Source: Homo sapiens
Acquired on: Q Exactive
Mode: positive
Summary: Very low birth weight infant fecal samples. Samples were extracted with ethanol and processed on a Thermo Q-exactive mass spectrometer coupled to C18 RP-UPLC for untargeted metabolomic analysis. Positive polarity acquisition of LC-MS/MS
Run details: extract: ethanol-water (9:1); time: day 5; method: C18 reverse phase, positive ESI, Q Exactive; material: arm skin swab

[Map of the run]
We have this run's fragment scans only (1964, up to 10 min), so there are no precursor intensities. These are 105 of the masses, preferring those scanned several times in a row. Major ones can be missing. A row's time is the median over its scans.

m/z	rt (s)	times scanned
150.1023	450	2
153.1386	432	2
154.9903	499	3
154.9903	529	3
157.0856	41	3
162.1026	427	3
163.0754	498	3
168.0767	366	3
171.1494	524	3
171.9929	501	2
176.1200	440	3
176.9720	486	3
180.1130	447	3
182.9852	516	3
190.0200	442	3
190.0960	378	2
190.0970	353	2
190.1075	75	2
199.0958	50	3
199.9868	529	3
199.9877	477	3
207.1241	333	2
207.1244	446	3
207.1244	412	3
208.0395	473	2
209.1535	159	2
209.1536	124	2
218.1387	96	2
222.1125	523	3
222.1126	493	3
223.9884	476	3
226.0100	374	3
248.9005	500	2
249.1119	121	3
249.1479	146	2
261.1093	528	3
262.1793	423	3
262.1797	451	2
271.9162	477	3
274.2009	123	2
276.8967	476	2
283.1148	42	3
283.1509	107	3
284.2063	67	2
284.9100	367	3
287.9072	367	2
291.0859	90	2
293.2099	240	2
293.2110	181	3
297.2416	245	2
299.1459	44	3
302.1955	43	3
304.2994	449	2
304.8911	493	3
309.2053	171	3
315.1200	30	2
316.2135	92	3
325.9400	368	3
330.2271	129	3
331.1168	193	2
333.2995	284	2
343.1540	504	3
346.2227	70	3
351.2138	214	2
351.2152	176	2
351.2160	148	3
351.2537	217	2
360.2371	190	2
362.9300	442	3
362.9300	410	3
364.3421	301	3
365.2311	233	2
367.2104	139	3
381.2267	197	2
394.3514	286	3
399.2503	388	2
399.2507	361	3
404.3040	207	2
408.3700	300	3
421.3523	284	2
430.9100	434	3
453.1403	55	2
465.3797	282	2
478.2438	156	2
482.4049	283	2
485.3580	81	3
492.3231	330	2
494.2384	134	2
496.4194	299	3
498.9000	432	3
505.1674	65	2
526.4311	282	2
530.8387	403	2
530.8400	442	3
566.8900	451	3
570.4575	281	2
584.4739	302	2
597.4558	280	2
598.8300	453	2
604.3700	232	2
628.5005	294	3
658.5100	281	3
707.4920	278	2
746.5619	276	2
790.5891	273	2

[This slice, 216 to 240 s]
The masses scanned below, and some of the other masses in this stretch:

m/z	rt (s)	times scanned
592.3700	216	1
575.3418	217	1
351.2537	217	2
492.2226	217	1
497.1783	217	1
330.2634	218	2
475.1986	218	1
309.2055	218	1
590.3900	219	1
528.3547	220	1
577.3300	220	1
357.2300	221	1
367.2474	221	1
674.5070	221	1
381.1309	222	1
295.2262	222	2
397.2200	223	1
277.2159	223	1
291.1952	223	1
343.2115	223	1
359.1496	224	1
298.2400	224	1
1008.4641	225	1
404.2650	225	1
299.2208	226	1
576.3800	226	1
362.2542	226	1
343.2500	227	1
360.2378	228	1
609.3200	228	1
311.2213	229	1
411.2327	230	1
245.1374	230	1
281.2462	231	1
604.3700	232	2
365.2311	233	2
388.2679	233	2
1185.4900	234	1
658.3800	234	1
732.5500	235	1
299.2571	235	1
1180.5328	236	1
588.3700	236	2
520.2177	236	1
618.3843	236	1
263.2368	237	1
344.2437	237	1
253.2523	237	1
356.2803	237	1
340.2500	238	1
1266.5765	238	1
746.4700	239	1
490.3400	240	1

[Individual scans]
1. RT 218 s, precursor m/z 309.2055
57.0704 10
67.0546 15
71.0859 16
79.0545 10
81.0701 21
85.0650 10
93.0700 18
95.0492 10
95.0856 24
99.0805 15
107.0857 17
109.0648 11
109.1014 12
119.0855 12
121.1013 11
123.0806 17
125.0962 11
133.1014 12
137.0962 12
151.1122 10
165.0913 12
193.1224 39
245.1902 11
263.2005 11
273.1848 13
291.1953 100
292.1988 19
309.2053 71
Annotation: A weak lead: FA 18:4;O2, C18H28O4, [M+H]+.
Peak formulas, by exact mass:
309.2053 C18H29O4+ precursor
291.1953 C18H27O3+ (H2O lost)
273.1848 C18H25O2+ (2 H2O lost)
263.2005 C17H27O2+ (CH2O2 lost)
245.1902 C17H25O+ (CH2O2 + H2O lost)
193.1224 C12H17O2+ (C6H12O2 lost)
165.0913 C10H13O2+ (C8H16O2 lost)
151.1122 C10H15O+ (C8H14O3 lost)
137.0962 C9H13O+ (C9H16O3 lost)
133.1014 C10H13+ (C8H16O4 lost)
125.0962 C8H13O+ (C10H16O3 lost)
123.0806 C8H11O+ (C10H18O3 lost)
121.1013 C9H13+ (C9H16O4 lost)
119.0855 C9H11+ (C9H18O4 lost)
109.1014 C8H13+
109.0648 C7H9O+
107.0857 C8H11+
99.0805 C6H11O+
95.0856 C7H11+
95.0492 C6H7O+
93.0700 C7H9+
85.0650 C5H9O+
81.0701 C6H9+
79.0545 C6H7+
71.0859 C5H11+
67.0546 C5H7+
57.0704 C4H9+

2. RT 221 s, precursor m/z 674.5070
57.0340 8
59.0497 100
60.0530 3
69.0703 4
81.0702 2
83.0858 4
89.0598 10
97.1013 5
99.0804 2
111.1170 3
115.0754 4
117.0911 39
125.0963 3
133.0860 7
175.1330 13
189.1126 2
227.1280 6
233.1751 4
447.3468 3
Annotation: [M+NH4]+ of C33H68O12: PPG (11), CC(O)COC(C)COC(C)COC(C)COC(C)COC(C)COC(C)COC(C)COC(C)COC(C)COC(C)CO. Class: Organooxygen compounds.
Peak formulas, by exact mass:
227.1280 C12H19O4+
175.1330 C9H19O3+
133.0860 C6H13O3+
117.0911 C6H13O2+
97.1013 C7H13+
89.0598 C4H9O2+ (*COC(C)CO)
69.0703 C5H9+
59.0497 C3H7O+
57.0340 C3H5O+
Structure candidates for C33H68O12 [M+NH4]+, most likely first:
PPG (11), CC(O)COC(C)COC(C)COC(C)COC(C)COC(C)COC(C)COC(C)COC(C)COC(C)COC(C)CO (91%)
not listed (9%)

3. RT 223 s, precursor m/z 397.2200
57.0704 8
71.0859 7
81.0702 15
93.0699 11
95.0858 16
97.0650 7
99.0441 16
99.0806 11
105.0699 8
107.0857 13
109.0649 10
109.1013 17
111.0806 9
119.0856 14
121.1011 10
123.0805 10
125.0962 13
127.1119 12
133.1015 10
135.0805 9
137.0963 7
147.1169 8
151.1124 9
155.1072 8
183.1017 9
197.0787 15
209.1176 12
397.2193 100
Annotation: Formula only (level 4): ion C21H33O7+; adduct uncertain.
Peak formulas, by exact mass:
397.2193 C21H33O7+ precursor
209.1176 C12H17O3+ (C9H16O4 lost)
183.1017 C10H15O3+
155.1072 C9H15O2+
151.1124 C10H15O+
147.1169 C11H15+
137.0963 C9H13O+
135.0805 C9H11O+
133.1015 C10H13+
127.1119 C8H15O+
125.0962 C8H13O+
123.0805 C8H11O+
121.1011 C9H13+
119.0856 C9H11+
111.0806 C7H11O+
109.1013 C8H13+
109.0649 C7H9O+
107.0857 C8H11+
105.0699 C8H9+
99.0806 C6H11O+
99.0441 C5H7O2+
97.0650 C6H9O+
95.0858 C7H11+
93.0699 C7H9+
81.0702 C6H9+
71.0859 C5H11+
57.0704 C4H9+

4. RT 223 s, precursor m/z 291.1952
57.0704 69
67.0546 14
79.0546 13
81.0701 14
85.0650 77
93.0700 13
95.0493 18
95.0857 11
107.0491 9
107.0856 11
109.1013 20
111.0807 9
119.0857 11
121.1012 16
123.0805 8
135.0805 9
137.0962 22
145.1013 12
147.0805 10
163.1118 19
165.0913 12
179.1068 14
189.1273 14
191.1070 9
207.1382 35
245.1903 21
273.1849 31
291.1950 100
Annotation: Comes out with scan 1, and the two masses fit one molecule, C18H28O4, as [M+H]+ there and [M+H-H2O]+ here. That would make the ion C18H27O3+.
Peak formulas, by exact mass:
291.1950 C18H27O3+ precursor
273.1849 C18H25O2+ (H2O lost)
245.1903 C17H25O+ (CH2O2 lost)
207.1382 C13H19O2+ (C5H8O lost)
191.1070 C12H15O2+ (C6H12O lost)
189.1273 C13H17O+ (C5H10O2 lost)
179.1068 C11H15O2+ (C7H12O lost)
165.0913 C10H13O2+ (C8H14O lost)
163.1118 C11H15O+ (C7H12O2 lost)
147.0805 C10H11O+ (C8H16O2 lost)
145.1013 C11H13+ (C7H14O3 lost)
137.0962 C9H13O+ (C9H14O2 lost)
135.0805 C9H11O+ (C9H16O2 lost)
123.0805 C8H11O+ (C10H16O2 lost)
121.1012 C9H13+ (C9H14O3 lost)
119.0857 C9H11+ (C9H16O3 lost)
111.0807 C7H11O+ (C11H16O2 lost)
109.1013 C8H13+ (C10H14O3 lost)
107.0856 C8H11+ (C10H16O3 lost)
107.0491 C7H7O+ (C11H20O2 lost)
95.0857 C7H11+ (C11H16O3 lost)
95.0493 C6H7O+ (C12H20O2 lost)
93.0700 C7H9+ (C11H18O3 lost)
85.0650 C5H9O+
81.0701 C6H9+
79.0546 C6H7+
67.0546 C5H7+
57.0704 C4H9+

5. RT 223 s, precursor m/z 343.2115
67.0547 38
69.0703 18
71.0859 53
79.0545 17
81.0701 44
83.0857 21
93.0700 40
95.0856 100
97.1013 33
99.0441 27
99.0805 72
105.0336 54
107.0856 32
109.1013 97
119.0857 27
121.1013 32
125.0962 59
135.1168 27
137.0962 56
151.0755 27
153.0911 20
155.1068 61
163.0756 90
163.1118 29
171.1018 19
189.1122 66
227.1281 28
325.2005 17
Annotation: Ion formula C18H31O6+; adduct and structure open.
Peak formulas, by exact mass:
325.2005 C18H29O5+ (H2O lost)
227.1281 C12H19O4+ (C6H12O2 lost)
189.1122 C9H17O4+ (C9H14O2 lost)
171.1018 C9H15O3+ (C9H16O3 lost)
163.1118 C11H15O+ (C7H16O5 lost)
163.0756 C10H11O2+
155.1068 C9H15O2+ (C9H16O4 lost)
153.0911 C9H13O2+ (C9H18O4 lost)
151.0755 C9H11O2+ (C9H20O4 lost)
137.0962 C9H13O+
135.1168 C10H15+
125.0962 C8H13O+
121.1013 C9H13+
119.0857 C9H11+
109.1013 C8H13+
107.0856 C8H11+
105.0336 C7H5O+
99.0805 C6H11O+
99.0441 C5H7O2+
97.1013 C7H13+
95.0856 C7H11+
93.0700 C7H9+
83.0857 C6H11+
81.0701 C6H9+
79.0545 C6H7+
71.0859 C5H11+
69.0703 C5H9+
67.0547 C5H7+

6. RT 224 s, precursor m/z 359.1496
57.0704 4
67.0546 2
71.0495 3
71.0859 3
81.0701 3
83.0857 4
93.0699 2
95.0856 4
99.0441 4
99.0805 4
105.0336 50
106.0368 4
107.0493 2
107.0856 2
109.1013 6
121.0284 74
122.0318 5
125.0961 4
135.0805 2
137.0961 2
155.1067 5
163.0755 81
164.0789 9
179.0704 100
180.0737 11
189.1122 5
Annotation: Likely formula C20H22O6 ([M+H]+, ion C20H23O6+). Class: Benzene and substituted derivatives.
Peak formulas, by exact mass:
189.1122 C9H17O4+ (C11H6O2 lost)
179.0704 C10H11O3+ (C10H12O3 lost)
163.0755 C10H11O2+ (C10H12O4 lost)
155.1067 C9H15O2+
125.0961 C8H13O+
121.0284 C7H5O2+
109.1013 C8H13+
105.0336 C7H5O+
99.0441 C5H7O2+
95.0856 C7H11+
83.0857 C6H11+

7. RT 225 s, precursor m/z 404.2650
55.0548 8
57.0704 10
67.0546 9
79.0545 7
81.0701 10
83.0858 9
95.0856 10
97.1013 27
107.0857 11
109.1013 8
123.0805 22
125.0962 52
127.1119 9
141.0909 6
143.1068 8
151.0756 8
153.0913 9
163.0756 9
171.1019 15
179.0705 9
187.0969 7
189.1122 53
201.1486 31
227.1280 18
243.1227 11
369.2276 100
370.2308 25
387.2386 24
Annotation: Likely formula C20H34O7 ([M+NH4]+, ion C20H38NO7+).
Peak formulas, by exact mass:
387.2386 C20H35O7+ (NH3 lost)
369.2276 C20H33O6+ (H2O + NH3 lost)
243.1227 C12H19O5+ (C8H19NO2 lost)
227.1280 C12H19O4+ (C8H19NO3 lost)
201.1486 C11H21O3+
189.1122 C9H17O4+
187.0969 C9H15O4+
179.0705 C10H11O3+
171.1019 C9H15O3+
163.0756 C10H11O2+
153.0913 C9H13O2+
151.0756 C9H11O2+
143.1068 C8H15O2+
141.0909 C8H13O2+
127.1119 C8H15O+
125.0962 C8H13O+
123.0805 C8H11O+
109.1013 C8H13+
107.0857 C8H11+
97.1013 C7H13+
95.0856 C7H11+
83.0858 C6H11+
81.0701 C6H9+
79.0545 C6H7+
67.0546 C5H7+
57.0704 C4H9+
55.0548 C4H7+

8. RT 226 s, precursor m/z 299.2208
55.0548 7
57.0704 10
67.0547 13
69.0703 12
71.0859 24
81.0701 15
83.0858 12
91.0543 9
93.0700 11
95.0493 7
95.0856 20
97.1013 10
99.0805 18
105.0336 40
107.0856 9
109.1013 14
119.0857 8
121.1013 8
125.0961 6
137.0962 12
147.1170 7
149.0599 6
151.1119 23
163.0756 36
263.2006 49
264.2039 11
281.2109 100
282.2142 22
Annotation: Likely formula C17H30O4 ([M+H]+, ion C17H31O4+).
Peak formulas, by exact mass:
281.2109 C17H29O3+ (H2O lost)
263.2006 C17H27O2+ (2 H2O lost)
163.0756 C10H11O2+
151.1119 C10H15O+ (C7H16O3 lost)
149.0599 C9H9O2+
147.1170 C11H15+
137.0962 C9H13O+ (C8H18O3 lost)
125.0961 C8H13O+ (C9H18O3 lost)
121.1013 C9H13+ (C8H18O4 lost)
119.0857 C9H11+
109.1013 C8H13+ (C9H18O4 lost)
107.0856 C8H11+ (C9H20O4 lost)
105.0336 C7H5O+
99.0805 C6H11O+
97.1013 C7H13+
95.0856 C7H11+
95.0493 C6H7O+
93.0700 C7H9+
91.0543 C7H7+
83.0858 C6H11+
81.0701 C6H9+
71.0859 C5H11+
69.0703 C5H9+
67.0547 C5H7+
57.0704 C4H9+
55.0548 C4H7+

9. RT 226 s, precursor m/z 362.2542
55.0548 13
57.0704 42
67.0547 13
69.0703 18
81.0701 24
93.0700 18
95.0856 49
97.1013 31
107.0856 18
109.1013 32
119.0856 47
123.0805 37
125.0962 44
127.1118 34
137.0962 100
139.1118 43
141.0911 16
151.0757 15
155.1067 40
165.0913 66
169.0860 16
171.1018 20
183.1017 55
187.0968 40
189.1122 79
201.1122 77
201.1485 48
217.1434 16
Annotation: Likely formula C18H32O6 ([M+NH4]+, ion C18H36NO6+).
Peak formulas, by exact mass:
217.1434 C11H21O4+ (C7H15NO2 lost)
201.1485 C11H21O3+ (C7H15NO3 lost)
201.1122 C10H17O4+ (C8H19NO2 lost)
189.1122 C9H17O4+ (C9H19NO2 lost)
187.0968 C9H15O4+ (C9H21NO2 lost)
183.1017 C10H15O3+
171.1018 C9H15O3+ (C9H21NO3 lost)
169.0860 C9H13O3+
165.0913 C10H13O2+
155.1067 C9H15O2+
151.0757 C9H11O2+
141.0911 C8H13O2+
139.1118 C9H15O+
137.0962 C9H13O+
127.1118 C8H15O+
125.0962 C8H13O+
123.0805 C8H11O+
119.0856 C9H11+
109.1013 C8H13+
107.0856 C8H11+
97.1013 C7H13+
95.0856 C7H11+
93.0700 C7H9+
81.0701 C6H9+
69.0703 C5H9+
67.0547 C5H7+
57.0704 C4H9+
55.0548 C4H7+

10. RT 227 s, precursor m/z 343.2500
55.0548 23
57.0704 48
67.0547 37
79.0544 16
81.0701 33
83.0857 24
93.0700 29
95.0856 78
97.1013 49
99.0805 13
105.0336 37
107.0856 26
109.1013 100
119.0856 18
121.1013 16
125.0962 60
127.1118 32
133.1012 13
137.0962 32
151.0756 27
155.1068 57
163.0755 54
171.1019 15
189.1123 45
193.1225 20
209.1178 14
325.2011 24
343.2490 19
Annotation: Ion formula C19H35O5+; adduct and structure open.
Peak formulas, by exact mass:
343.2490 C19H35O5+ precursor
189.1123 C9H17O4+ (C10H18O lost)
171.1019 C9H15O3+ (C10H20O2 lost)
163.0755 C10H11O2+
155.1068 C9H15O2+ (C10H20O3 lost)
151.0756 C9H11O2+
137.0962 C9H13O+
133.1012 C10H13+
127.1118 C8H15O+
125.0962 C8H13O+
121.1013 C9H13+
119.0856 C9H11+
109.1013 C8H13+
107.0856 C8H11+
105.0336 C7H5O+
99.0805 C6H11O+
97.1013 C7H13+
95.0856 C7H11+
93.0700 C7H9+
83.0857 C6H11+
81.0701 C6H9+
79.0544 C6H7+
67.0547 C5H7+
57.0704 C4H9+
55.0548 C4H7+

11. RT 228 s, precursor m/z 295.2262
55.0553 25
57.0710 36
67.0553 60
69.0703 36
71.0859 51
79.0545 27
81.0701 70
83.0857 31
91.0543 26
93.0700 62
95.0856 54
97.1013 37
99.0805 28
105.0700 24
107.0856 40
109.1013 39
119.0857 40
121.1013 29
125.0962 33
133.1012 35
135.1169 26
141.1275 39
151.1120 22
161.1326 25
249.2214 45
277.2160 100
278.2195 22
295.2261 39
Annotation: Ion formula C18H31O3+; adduct and structure open.
Peak formulas, by exact mass:
295.2261 C18H31O3+ precursor
277.2160 C18H29O2+ (H2O lost)
249.2214 C17H29O+ (CH2O2 lost)
161.1326 C12H17+ (C6H14O3 lost)
151.1120 C10H15O+ (C8H16O2 lost)
141.1275 C9H17O+ (C9H14O2 lost)
135.1169 C10H15+ (C8H16O3 lost)
133.1012 C10H13+ (C8H18O3 lost)
125.0962 C8H13O+ (C10H18O2 lost)
121.1013 C9H13+ (C9H18O3 lost)
119.0857 C9H11+ (C9H20O3 lost)
109.1013 C8H13+ (C10H18O3 lost)
107.0856 C8H11+ (C10H20O3 lost)
105.0700 C8H9+ (C10H22O3 lost)
99.0805 C6H11O+ (C12H20O2 lost)
97.1013 C7H13+ (C11H18O3 lost)
95.0856 C7H11+
93.0700 C7H9+
91.0543 C7H7+
83.0857 C6H11+
81.0701 C6H9+
79.0545 C6H7+
71.0859 C5H11+
69.0703 C5H9+
67.0553 C5H7+
57.0710 C4H9+
55.0553 C4H7+

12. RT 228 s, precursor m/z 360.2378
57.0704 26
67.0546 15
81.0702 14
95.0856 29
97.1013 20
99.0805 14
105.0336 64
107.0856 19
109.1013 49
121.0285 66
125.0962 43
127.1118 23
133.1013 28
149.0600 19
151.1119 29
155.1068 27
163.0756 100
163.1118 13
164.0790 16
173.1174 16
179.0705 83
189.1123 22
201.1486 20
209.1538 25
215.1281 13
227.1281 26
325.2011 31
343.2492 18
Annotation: Ion formula C18H34NO6+; adduct and structure open.
Peak formulas, by exact mass:
325.2011 C18H29O5+ (H2O + NH3 lost)
227.1281 C12H19O4+ (C6H15NO2 lost)
215.1281 C11H19O4+ (C7H15NO2 lost)
209.1538 C13H21O2+ (C5H13NO4 lost)
201.1486 C11H21O3+ (C7H13NO3 lost)
189.1123 C9H17O4+ (C9H17NO2 lost)
179.0705 C10H11O3+
173.1174 C9H17O3+ (C9H17NO3 lost)
163.1118 C11H15O+
163.0756 C10H11O2+
155.1068 C9H15O2+
151.1119 C10H15O+
149.0600 C9H9O2+
133.1013 C10H13+
127.1118 C8H15O+
125.0962 C8H13O+
121.0285 C7H5O2+
109.1013 C8H13+
107.0856 C8H11+
105.0336 C7H5O+
99.0805 C6H11O+
97.1013 C7H13+
95.0856 C7H11+
81.0702 C6H9+
67.0546 C5H7+
57.0704 C4H9+

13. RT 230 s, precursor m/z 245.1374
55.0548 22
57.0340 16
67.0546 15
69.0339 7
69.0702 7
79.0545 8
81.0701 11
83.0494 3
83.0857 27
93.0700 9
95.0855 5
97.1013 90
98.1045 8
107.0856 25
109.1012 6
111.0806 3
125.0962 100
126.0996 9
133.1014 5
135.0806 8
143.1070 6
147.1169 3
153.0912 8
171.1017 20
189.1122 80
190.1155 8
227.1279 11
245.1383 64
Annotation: Ion formula C12H21O5+; adduct and structure open.
Peak formulas, by exact mass:
245.1383 C12H21O5+ precursor
227.1279 C12H19O4+ (H2O lost)
189.1122 C9H17O4+ (C3H4O lost)
171.1017 C9H15O3+ (C3H6O2 lost)
153.0912 C9H13O2+ (C3H8O3 lost)
143.1070 C8H15O2+ (C4H6O3 lost)
135.0806 C9H11O+
133.1014 C10H13+
125.0962 C8H13O+ (C4H8O4 lost)
109.1012 C8H13+ (C4H8O5 lost)
107.0856 C8H11+ (C4H10O5 lost)
97.1013 C7H13+ (C5H8O5 lost)
95.0855 C7H11+ (C5H10O5 lost)
93.0700 C7H9+ (C5H12O5 lost)
83.0857 C6H11+ (C6H10O5 lost)
81.0701 C6H9+ (C6H12O5 lost)
79.0545 C6H7+ (C6H14O5 lost)
69.0702 C5H9+ (C7H12O5 lost)
69.0339 C4H5O+ (C8H16O4 lost)
67.0546 C5H7+ (C7H14O5 lost)
57.0340 C3H5O+ (C9H16O4 lost)
55.0548 C4H7+ (C8H14O5 lost)

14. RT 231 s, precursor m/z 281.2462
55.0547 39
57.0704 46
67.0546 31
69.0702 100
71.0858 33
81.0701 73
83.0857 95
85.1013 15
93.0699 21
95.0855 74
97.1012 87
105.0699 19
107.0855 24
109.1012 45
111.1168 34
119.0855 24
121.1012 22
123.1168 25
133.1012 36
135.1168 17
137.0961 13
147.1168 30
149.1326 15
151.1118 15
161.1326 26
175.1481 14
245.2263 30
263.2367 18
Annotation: Ion formula C18H33O2+; adduct and structure open.
Peak formulas, by exact mass:
263.2367 C18H31O+ (H2O lost)
245.2263 C18H29+ (2 H2O lost)
151.1118 C10H15O+ (C8H18O lost)
149.1326 C11H17+ (C7H16O2 lost)
147.1168 C11H15+
137.0961 C9H13O+ (C9H20O lost)
135.1168 C10H15+ (C8H18O2 lost)
133.1012 C10H13+
123.1168 C9H15+ (C9H18O2 lost)
121.1012 C9H13+ (C9H20O2 lost)
119.0855 C9H11+
111.1168 C8H15+ (C10H18O2 lost)
109.1012 C8H13+ (C10H20O2 lost)
107.0855 C8H11+ (C10H22O2 lost)
105.0699 C8H9+
97.1012 C7H13+ (C11H20O2 lost)
95.0855 C7H11+ (C11H22O2 lost)
93.0699 C7H9+ (C11H24O2 lost)
85.1013 C6H13+ (C12H20O2 lost)
83.0857 C6H11+ (C12H22O2 lost)
81.0701 C6H9+
71.0858 C5H11+
69.0702 C5H9+
67.0546 C5H7+
57.0704 C4H9+
55.0547 C4H7+

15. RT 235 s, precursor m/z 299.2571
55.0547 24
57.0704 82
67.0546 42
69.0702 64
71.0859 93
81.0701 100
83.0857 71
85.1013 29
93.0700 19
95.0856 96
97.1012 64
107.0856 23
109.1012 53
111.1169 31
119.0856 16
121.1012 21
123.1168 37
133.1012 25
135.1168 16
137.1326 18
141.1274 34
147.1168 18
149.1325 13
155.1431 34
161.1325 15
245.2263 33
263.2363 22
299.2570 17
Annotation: Likely formula C18H34O3 ([M+H]+, ion C18H35O3+). Class: Fatty Acyls.
Peak formulas, by exact mass:
299.2570 C18H35O3+ precursor
263.2363 C18H31O+ (2 H2O lost)
245.2263 C18H29+ (3 H2O lost)
161.1325 C12H17+
155.1431 C10H19O+ (C8H16O2 lost)
149.1325 C11H17+
147.1168 C11H15+
141.1274 C9H17O+ (C9H18O2 lost)
137.1326 C10H17+ (C8H18O3 lost)
135.1168 C10H15+
133.1012 C10H13+
123.1168 C9H15+ (C9H20O3 lost)
121.1012 C9H13+
119.0856 C9H11+
111.1169 C8H15+ (C10H20O3 lost)
109.1012 C8H13+ (C10H22O3 lost)
107.0856 C8H11+
97.1012 C7H13+
95.0856 C7H11+
93.0700 C7H9+
85.1013 C6H13+
83.0857 C6H11+
81.0701 C6H9+
71.0859 C5H11+
69.0702 C5H9+
67.0546 C5H7+
57.0704 C4H9+
55.0547 C4H7+
Structure candidates for C18H34O3 [M+H]+, most likely first:
9-Oxooctadecanoic acid, CCCCCCCCCC(=O)CCCCCCCC(=O)O (46%)
10-Oxooctadecanoic acid, CCCCCCCCC(=O)CCCCCCCCC(=O)O (5%)
FA 18:1+1O, CCCCCCCCC1OC1CCCCCCCC(=O)O (4%)
not listed (45%)

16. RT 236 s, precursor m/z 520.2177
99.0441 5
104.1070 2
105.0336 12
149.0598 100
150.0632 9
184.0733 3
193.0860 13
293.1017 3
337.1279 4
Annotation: Likely formula C26H30O10 ([M+NH4]+, ion C26H34NO10+). Class: Benzene and substituted derivatives.
Peak formulas, by exact mass:
193.0860 C11H13O3+
149.0598 C9H9O2+
105.0336 C7H5O+
99.0441 C5H7O2+
Structure candidates for C26H30O10 [M+NH4]+, most likely first:
O=C(CCC(=O)OCCOCCOC(=O)c1ccccc1)OCCOCCOC(=O)c1ccccc1 (in silico) (23%)
not listed (77%)

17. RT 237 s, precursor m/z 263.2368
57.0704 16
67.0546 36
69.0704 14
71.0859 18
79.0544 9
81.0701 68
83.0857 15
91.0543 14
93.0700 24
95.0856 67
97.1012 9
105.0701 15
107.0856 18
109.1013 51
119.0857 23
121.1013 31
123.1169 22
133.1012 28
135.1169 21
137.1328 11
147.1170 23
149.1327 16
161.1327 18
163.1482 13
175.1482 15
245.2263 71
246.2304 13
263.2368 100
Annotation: Elutes with scan 15, and together they fit one molecule, C18H34O3, as [M+H]+ there and [M+H-2H2O]+ here. That would make the ion C18H31O+.
Peak formulas, by exact mass:
263.2368 C18H31O+ precursor
245.2263 C18H29+ (H2O lost)
175.1482 C13H19+ (C5H12O lost)
163.1482 C12H19+ (C6H12O lost)
161.1327 C12H17+ (C6H14O lost)
149.1327 C11H17+ (C7H14O lost)
147.1170 C11H15+ (C7H16O lost)
137.1328 C10H17+ (C8H14O lost)
135.1169 C10H15+ (C8H16O lost)
133.1012 C10H13+ (C8H18O lost)
123.1169 C9H15+ (C9H16O lost)
121.1013 C9H13+ (C9H18O lost)
119.0857 C9H11+ (C9H20O lost)
109.1013 C8H13+ (C10H18O lost)
107.0856 C8H11+ (C10H20O lost)
105.0701 C8H9+ (C10H22O lost)
97.1012 C7H13+ (C11H18O lost)
95.0856 C7H11+ (C11H20O lost)
93.0700 C7H9+ (C11H22O lost)
91.0543 C7H7+ (C11H24O lost)
83.0857 C6H11+ (C12H20O lost)
81.0701 C6H9+ (C12H22O lost)
79.0544 C6H7+ (C12H24O lost)
71.0859 C5H11+ (C13H20O lost)
69.0704 C5H9+ (C13H22O lost)
67.0546 C5H7+ (C13H24O lost)
57.0704 C4H9+

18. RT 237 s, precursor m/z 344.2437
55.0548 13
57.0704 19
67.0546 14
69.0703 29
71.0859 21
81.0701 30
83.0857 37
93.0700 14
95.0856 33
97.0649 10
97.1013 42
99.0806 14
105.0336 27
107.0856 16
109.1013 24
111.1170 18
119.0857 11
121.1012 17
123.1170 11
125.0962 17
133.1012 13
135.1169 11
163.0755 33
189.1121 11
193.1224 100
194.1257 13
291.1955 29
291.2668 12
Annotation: Tentative composition C18H34NO5+.
Peak formulas, by exact mass:
291.1955 C18H27O3+ (2 H2O + NH3 lost)
189.1121 C9H17O4+ (C9H17NO lost)
163.0755 C10H11O2+
135.1169 C10H15+
133.1012 C10H13+
125.0962 C8H13O+
123.1170 C9H15+
121.1012 C9H13+
119.0857 C9H11+
111.1170 C8H15+
109.1013 C8H13+
107.0856 C8H11+
105.0336 C7H5O+
99.0806 C6H11O+
97.1013 C7H13+
97.0649 C6H9O+
95.0856 C7H11+
93.0700 C7H9+
83.0857 C6H11+
81.0701 C6H9+
71.0859 C5H11+
69.0703 C5H9+
67.0546 C5H7+
57.0704 C4H9+
55.0548 C4H7+

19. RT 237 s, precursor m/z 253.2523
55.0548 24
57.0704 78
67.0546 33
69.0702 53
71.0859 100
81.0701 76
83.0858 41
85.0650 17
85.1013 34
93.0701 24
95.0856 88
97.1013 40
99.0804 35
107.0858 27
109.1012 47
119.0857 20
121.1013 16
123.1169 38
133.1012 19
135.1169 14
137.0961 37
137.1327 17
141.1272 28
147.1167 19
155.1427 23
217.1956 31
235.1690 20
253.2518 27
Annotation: Ion formula C17H33O+; adduct and structure open.
Peak formulas, by exact mass:
253.2518 C17H33O+ precursor
155.1427 C10H19O+ (C7H14 lost)
141.1272 C9H17O+ (C8H16 lost)
137.1327 C10H17+ (C7H16O lost)
135.1169 C10H15+
123.1169 C9H15+ (C8H18O lost)
121.1013 C9H13+
109.1012 C8H13+ (C9H20O lost)
107.0858 C8H11+
99.0804 C6H11O+ (C11H22 lost)
97.1013 C7H13+ (C10H20O lost)
95.0856 C7H11+ (C10H22O lost)
93.0701 C7H9+
85.1013 C6H13+ (C11H20O lost)
85.0650 C5H9O+ (C12H24 lost)
83.0858 C6H11+ (C11H22O lost)
81.0701 C6H9+ (C11H24O lost)
71.0859 C5H11+ (C12H22O lost)
69.0702 C5H9+ (C12H24O lost)
67.0546 C5H7+ (C12H26O lost)
57.0704 C4H9+ (C13H24O lost)
55.0548 C4H7+ (C13H26O lost)

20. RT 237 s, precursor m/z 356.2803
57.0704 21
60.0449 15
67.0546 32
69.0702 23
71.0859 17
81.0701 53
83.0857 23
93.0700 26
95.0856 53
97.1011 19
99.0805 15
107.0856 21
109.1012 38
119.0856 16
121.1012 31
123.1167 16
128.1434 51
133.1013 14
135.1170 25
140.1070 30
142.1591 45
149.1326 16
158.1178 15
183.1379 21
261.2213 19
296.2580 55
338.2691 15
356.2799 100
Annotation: Tentative composition C20H38NO4+.
Peak formulas, by exact mass:
356.2799 C20H38NO4+ precursor
338.2691 C20H36NO3+ (H2O lost)
296.2580 C18H34NO2+ (C2H4O2 lost)
261.2213 C18H29O+
183.1379 C11H19O2+ (C9H19NO2 lost)
158.1178 C8H16NO2+ (C12H22O2 lost)
149.1326 C11H17+
142.1591 C9H20N+
140.1070 C8H14NO+
135.1170 C10H15+
133.1013 C10H13+
128.1434 C8H18N+
123.1167 C9H15+
121.1012 C9H13+
119.0856 C9H11+
109.1012 C8H13+
107.0856 C8H11+
99.0805 C6H11O+
97.1011 C7H13+
95.0856 C7H11+
93.0700 C7H9+
83.0857 C6H11+
81.0701 C6H9+
71.0859 C5H11+
69.0702 C5H9+
67.0546 C5H7+
60.0449 C2H6NO+
57.0704 C4H9+

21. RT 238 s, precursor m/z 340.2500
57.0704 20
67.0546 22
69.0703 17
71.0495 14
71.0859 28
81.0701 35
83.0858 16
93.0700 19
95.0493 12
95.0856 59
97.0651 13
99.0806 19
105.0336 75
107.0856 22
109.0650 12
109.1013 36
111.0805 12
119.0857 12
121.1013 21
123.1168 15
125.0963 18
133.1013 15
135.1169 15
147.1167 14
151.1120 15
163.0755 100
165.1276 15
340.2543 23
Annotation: Tentative composition C19H34NO4+. A better scan would help confirm this.
Peak formulas, by exact mass:
165.1276 C11H17O+ (C8H17NO3 lost)
163.0755 C10H11O2+
151.1120 C10H15O+ (C9H19NO3 lost)
147.1167 C11H15+ (C8H19NO4 lost)
135.1169 C10H15+
133.1013 C10H13+
125.0963 C8H13O+
123.1168 C9H15+
121.1013 C9H13+
119.0857 C9H11+
111.0805 C7H11O+
109.1013 C8H13+
109.0650 C7H9O+
107.0856 C8H11+
105.0336 C7H5O+
99.0806 C6H11O+
97.0651 C6H9O+
95.0856 C7H11+
95.0493 C6H7O+
93.0700 C7H9+
83.0858 C6H11+
81.0701 C6H9+
71.0859 C5H11+
71.0495 C4H7O+
69.0703 C5H9+
67.0546 C5H7+
57.0704 C4H9+

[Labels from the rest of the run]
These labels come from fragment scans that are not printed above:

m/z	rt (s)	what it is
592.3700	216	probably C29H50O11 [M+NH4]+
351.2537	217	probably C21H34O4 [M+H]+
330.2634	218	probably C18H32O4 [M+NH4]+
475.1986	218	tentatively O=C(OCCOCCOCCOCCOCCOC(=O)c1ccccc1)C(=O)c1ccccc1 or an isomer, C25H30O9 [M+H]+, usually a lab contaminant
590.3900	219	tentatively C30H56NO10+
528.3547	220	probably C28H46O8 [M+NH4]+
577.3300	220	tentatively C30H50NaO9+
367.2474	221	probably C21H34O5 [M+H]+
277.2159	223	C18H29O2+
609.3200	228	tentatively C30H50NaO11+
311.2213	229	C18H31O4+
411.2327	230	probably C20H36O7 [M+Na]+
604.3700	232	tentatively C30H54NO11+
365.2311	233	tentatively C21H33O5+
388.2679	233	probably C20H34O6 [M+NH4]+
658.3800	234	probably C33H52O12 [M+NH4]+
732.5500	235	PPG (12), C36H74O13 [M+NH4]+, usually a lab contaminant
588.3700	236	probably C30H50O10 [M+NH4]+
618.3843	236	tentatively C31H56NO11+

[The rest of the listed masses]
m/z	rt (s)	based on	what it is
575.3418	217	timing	probably [M+H]+ of the molecule that gives 592.3700 (C29H50O11)
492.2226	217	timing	probably [M+NH4]+ of the molecule that gives 475.1986 (C25H30O9), usually a lab contaminant
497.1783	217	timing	probably [M+Na]+ of the molecule that gives 475.1986 (C25H30O9), usually a lab contaminant
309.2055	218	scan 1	tentatively FA 18:4;O2, C18H28O4 [M+H]+
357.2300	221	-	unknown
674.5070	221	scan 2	PPG (11), C33H68O12 [M+NH4]+, usually a lab contaminant
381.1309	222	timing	probably [M+Na]+ of the molecule that gives 359.1496 (C20H22O6)
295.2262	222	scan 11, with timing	probably [M+H-H2O]+ of the molecule that gives 330.2634 (C18H32O4)
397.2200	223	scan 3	C21H33O7+
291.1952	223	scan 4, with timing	probably [M+H-H2O]+ of the molecule that gives 309.2055 (tentatively FA 18:4;O2)
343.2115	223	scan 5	C18H31O6+
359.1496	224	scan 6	probably C20H22O6 [M+H]+
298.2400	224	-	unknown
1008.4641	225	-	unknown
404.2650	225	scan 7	probably C20H34O7 [M+NH4]+
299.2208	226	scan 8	probably C17H30O4 [M+H]+
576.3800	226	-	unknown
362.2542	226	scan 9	probably C18H32O6 [M+NH4]+
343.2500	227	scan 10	C19H35O5+
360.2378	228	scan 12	C18H34NO6+
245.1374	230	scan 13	C12H21O5+
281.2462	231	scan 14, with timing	probably [M+H-H2O]+ of the molecule that gives 299.2571 (C18H34O3)
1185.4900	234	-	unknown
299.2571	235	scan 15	probably C18H34O3 [M+H]+
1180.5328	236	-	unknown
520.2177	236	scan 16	probably C26H30O10 [M+NH4]+
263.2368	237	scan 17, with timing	probably [M+H-2H2O]+ of the molecule that gives 299.2571 (C18H34O3)
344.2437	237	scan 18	tentatively C18H34NO5+
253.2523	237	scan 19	C17H33O+
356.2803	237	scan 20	tentatively C20H38NO4+
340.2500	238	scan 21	tentatively C19H34NO4+
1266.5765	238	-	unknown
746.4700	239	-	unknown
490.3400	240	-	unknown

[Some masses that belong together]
- At 216 s, 2 masses probably come from one molecule, C29H50O11: 592.3700 [M+NH4]+ and 575.3418 [M+H]+.
- At 218 s, 2 masses probably come from one molecule, C18H32O4: 330.2634 [M+NH4]+ and 295.2262 [M+H-H2O]+.
- At 218 s, 3 masses probably come from one molecule, tentatively O=C(OCCOCCOCCOCCOCCOC(=O)c1ccccc1)C(=O)c1ccccc1 or an isomer (C25H30O9), usually a lab contaminant: 475.1986 [M+H]+, 497.1783 [M+Na]+ and 492.2226 [M+NH4]+.
- At 218 s, 2 masses probably come from one molecule, tentatively FA 18:4;O2 (C18H28O4): 309.2055 [M+H]+ and 291.1952 [M+H-H2O]+.
- At 224 s, 2 masses probably come from one molecule, C20H22O6: 359.1496 [M+H]+ and 381.1309 [M+Na]+.
- At 235 s, 3 masses probably come from one molecule, C18H34O3: 299.2571 [M+H]+, 281.2462 [M+H-H2O]+ and 263.2368 [M+H-2H2O]+.